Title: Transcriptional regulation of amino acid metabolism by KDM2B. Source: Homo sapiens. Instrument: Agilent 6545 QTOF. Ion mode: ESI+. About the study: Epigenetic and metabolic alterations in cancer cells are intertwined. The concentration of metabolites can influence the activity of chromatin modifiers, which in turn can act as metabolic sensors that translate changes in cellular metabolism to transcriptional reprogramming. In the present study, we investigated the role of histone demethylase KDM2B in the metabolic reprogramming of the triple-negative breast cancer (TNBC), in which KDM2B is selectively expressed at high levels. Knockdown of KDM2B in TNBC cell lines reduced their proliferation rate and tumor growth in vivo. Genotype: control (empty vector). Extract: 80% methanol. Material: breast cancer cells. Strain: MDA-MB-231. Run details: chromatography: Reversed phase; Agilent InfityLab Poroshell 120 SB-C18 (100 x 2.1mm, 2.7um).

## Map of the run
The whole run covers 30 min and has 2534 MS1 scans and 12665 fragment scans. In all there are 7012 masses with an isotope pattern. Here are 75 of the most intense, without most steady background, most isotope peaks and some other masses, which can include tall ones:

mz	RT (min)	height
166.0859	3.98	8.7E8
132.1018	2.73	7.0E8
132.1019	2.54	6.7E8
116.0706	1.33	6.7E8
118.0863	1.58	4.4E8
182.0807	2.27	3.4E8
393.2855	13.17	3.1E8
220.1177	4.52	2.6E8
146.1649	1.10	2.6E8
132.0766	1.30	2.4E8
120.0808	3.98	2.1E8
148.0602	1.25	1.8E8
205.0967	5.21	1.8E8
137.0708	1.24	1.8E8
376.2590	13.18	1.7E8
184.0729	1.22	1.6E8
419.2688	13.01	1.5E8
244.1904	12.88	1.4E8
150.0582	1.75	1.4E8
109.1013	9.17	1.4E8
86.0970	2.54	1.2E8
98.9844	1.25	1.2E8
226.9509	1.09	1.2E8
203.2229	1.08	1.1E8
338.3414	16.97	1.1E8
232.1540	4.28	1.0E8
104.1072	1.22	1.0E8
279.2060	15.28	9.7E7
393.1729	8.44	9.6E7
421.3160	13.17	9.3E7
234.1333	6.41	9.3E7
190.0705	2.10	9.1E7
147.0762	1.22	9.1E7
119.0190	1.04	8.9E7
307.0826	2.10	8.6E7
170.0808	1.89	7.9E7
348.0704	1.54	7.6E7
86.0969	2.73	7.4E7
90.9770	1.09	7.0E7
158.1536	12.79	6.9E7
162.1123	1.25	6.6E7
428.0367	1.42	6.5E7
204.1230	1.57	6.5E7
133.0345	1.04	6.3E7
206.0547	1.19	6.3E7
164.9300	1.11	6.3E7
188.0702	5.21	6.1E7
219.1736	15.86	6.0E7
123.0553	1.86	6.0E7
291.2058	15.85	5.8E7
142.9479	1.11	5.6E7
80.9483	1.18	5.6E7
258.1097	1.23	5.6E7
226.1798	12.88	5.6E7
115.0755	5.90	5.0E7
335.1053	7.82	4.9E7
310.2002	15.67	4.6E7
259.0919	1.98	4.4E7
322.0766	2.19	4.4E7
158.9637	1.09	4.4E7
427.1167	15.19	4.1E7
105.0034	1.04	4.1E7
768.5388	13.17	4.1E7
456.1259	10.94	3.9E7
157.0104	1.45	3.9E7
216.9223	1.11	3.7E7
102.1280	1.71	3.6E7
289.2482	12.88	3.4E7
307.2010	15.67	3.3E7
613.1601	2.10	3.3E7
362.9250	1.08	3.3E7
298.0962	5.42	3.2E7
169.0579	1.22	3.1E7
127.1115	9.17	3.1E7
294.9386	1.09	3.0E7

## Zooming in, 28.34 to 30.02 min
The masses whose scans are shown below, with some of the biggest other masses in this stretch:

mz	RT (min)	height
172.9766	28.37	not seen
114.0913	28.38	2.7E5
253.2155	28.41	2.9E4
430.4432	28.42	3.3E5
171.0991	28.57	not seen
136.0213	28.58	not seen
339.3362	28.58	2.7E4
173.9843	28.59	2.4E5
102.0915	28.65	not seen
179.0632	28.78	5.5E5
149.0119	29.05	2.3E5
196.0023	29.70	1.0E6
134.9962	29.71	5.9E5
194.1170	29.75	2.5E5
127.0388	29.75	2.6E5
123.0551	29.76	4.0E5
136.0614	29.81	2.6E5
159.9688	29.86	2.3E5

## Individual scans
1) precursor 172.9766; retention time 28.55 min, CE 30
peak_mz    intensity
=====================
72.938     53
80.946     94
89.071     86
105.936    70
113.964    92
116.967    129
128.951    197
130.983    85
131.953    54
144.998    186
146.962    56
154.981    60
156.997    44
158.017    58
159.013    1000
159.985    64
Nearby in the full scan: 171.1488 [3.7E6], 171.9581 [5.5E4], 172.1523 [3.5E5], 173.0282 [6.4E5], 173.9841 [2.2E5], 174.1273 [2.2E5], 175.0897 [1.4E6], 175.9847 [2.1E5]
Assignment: Likely inorganic or metal-containing ion. Confidence 0.80.

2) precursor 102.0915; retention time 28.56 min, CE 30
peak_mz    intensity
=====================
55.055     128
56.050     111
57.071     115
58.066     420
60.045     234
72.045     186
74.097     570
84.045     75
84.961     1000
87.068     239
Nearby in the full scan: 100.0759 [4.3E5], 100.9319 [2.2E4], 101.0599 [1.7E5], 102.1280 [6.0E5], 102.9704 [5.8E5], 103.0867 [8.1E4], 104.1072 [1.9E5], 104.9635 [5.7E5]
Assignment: Ion formula probably C5H12NO+. Confidence 0.84.
Peak formulas, by exact mass:
55.055 C4H7+ (CH5NO lost)
56.050 C3H6N+ (C2H6O lost)
57.071 C4H9+ (CH3NO lost)
58.066 C3H8N+ (C2H4O lost)
60.045 C2H6NO+ (C3H6 lost)
72.045 C3H6NO+ (C2H6 lost)
74.097 C4H12N+ (CO lost)

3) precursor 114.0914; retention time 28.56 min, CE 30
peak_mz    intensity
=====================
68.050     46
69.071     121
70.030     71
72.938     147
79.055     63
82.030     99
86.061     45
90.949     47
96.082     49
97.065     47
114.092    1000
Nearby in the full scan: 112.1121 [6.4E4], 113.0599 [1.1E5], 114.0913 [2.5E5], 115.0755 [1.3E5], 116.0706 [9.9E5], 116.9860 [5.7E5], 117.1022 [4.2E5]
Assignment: Composition C6H12NO+; not identified further. Confidence 1.00.
Peak formulas, by exact mass:
68.050 C4H6N+ (C2H6O lost)
69.071 C5H9+ (CH3NO lost)
70.030 C3H4NO+ (C3H8 lost)
79.055 C6H7+ (H2O + NH3 lost)
86.061 C4H8NO+ (C2H4 lost)
96.082 C6H10N+ (H2O lost)
97.065 C6H9O+ (NH3 lost)
114.092 C6H12NO+ precursor

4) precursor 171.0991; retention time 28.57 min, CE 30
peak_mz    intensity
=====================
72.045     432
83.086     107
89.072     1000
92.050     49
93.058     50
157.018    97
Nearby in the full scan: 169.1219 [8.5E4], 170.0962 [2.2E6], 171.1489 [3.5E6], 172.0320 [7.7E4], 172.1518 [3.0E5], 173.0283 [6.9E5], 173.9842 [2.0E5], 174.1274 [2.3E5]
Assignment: Ion formula probably C12H12N+. What was isolated is the M+1 isotope of that ion.

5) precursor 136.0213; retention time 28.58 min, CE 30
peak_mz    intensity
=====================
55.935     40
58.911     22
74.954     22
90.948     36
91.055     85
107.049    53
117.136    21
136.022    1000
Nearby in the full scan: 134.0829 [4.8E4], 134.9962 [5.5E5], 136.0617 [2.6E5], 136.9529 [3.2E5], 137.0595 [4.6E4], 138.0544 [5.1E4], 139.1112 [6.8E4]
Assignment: Ion formula probably C7H6NS+. A better scan would help confirm this.

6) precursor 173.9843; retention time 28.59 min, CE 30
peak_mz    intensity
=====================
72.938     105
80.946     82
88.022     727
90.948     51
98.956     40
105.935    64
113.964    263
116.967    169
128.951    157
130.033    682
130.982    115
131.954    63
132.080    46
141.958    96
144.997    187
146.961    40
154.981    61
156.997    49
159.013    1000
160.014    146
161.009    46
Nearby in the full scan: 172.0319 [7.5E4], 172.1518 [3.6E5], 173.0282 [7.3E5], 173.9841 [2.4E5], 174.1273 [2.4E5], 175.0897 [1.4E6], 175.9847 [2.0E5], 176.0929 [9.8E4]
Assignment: Likely inorganic or metal-containing ion. A better scan would help confirm this. Confidence 0.78. The spectrum may be mixed.

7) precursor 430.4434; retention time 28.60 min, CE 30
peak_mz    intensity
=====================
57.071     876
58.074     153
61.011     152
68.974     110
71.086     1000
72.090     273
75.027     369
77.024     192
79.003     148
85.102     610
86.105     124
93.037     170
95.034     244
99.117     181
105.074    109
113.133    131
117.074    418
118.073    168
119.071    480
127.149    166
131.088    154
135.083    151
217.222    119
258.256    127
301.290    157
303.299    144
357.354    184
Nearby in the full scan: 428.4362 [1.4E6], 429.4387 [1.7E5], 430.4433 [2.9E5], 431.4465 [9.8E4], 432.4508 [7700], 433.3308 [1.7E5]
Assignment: Fragments with one fitting formula: 119.071 C5H11O3+, 113.133 C8H17+, 99.117 C7H15+, 85.102 C6H13+, 77.024 C2H5O3+, 71.086 C5H11+. No formula scored well. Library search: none.

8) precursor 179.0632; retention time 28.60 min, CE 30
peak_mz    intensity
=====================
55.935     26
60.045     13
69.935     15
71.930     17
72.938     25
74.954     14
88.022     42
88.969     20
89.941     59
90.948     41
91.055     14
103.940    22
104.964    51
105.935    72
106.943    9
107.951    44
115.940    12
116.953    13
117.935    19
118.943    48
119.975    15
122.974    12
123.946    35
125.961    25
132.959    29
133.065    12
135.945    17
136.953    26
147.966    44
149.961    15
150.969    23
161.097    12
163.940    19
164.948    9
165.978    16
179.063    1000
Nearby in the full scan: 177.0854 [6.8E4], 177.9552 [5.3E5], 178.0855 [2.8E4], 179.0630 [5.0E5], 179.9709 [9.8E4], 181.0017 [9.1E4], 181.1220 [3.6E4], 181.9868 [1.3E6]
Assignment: Likely inorganic or metal-containing ion. Confidence 0.80.

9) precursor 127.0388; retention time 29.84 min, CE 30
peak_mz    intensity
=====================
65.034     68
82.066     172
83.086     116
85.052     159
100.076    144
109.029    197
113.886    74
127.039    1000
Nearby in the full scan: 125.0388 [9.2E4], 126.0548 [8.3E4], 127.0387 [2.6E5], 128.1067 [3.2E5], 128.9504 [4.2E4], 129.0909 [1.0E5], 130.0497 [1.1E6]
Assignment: Composition C6H7O3+; not identified further.

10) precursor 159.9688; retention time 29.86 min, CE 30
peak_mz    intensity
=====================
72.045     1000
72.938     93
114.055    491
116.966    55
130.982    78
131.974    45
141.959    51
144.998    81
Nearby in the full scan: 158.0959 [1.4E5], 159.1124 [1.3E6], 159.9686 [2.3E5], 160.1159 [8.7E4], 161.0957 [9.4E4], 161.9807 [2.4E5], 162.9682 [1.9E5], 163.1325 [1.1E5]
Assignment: Likely inorganic or metal-containing ion. A better scan would help confirm this. Confidence 0.78.

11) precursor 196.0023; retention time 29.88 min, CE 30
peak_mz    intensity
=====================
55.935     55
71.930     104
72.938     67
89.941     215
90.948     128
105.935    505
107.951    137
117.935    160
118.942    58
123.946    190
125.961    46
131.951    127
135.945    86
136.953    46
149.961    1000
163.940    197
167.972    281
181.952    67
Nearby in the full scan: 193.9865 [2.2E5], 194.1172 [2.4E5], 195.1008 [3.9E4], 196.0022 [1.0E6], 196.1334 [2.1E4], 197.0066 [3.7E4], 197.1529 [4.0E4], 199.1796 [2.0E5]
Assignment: Likely inorganic or metal-containing ion. Confidence 0.80.

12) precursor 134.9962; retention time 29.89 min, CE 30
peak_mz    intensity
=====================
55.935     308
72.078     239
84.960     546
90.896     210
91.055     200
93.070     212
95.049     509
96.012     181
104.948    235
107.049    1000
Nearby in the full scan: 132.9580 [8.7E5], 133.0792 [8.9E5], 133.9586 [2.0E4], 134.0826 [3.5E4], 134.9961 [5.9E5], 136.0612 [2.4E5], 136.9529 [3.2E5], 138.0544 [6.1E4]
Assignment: No formula scored well. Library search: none.

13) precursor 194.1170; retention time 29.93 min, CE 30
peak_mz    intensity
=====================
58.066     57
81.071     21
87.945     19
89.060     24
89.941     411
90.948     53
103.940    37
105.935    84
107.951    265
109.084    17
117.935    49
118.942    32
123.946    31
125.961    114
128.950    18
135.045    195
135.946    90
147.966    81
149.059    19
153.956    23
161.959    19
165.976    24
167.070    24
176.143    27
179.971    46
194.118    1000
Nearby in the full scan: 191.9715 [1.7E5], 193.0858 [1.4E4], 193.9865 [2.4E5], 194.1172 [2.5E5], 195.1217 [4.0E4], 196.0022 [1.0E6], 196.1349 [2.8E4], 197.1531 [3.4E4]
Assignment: Ion formula probably C11H16NO2+.

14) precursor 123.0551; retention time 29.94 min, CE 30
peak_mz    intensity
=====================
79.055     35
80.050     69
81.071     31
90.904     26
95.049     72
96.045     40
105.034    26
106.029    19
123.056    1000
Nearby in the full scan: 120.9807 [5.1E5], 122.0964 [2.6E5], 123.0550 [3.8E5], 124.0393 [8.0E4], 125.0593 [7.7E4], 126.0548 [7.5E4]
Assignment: Composition C6H7N2O+; not identified further.

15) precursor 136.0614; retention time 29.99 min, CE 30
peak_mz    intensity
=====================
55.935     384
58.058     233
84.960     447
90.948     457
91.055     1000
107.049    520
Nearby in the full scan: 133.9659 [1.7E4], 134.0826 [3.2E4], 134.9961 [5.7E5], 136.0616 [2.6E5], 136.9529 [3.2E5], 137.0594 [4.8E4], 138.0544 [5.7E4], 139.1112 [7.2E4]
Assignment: Ion formula probably C5H6N5+.

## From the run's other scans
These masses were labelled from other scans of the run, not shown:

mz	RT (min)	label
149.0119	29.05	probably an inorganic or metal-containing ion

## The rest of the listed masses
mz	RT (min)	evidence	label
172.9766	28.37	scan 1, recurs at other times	probably an inorganic or metal-containing ion (not in the survey scan, so doubtful) (perhaps background, or a peak's tail)
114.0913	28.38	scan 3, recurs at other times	C6H12NO+ (perhaps background, or a peak's tail)
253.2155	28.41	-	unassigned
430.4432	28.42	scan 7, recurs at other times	unassigned (perhaps background, or a peak's tail)
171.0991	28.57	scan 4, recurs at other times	perhaps an isotope peak of C12H12N+ (not in the survey scan, so doubtful) (perhaps background, or a peak's tail)
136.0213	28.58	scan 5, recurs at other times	tentatively C7H6NS+ (not in the survey scan, so doubtful) (perhaps background, or a peak's tail)
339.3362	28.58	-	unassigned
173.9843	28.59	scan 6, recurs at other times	probably an inorganic or metal-containing ion (perhaps background, or a peak's tail)
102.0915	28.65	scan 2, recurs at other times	tentatively C5H12NO+ (not in the survey scan, so doubtful) (perhaps background, or a peak's tail)
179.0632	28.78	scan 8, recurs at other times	probably an inorganic or metal-containing ion (perhaps background, or a peak's tail)
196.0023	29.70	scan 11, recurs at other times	probably an inorganic or metal-containing ion (perhaps background, or a peak's tail)
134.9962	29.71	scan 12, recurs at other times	unassigned (perhaps background, or a peak's tail)
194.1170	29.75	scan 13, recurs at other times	tentatively C11H16NO2+ (perhaps background, or a peak's tail)
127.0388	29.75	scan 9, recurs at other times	probably C6H7O3+ (perhaps background, or a peak's tail)
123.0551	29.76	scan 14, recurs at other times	probably C6H7N2O+ (perhaps background, or a peak's tail)
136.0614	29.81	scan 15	tentatively C5H6N5+
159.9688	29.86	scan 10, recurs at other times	probably an inorganic or metal-containing ion (perhaps background, or a peak's tail)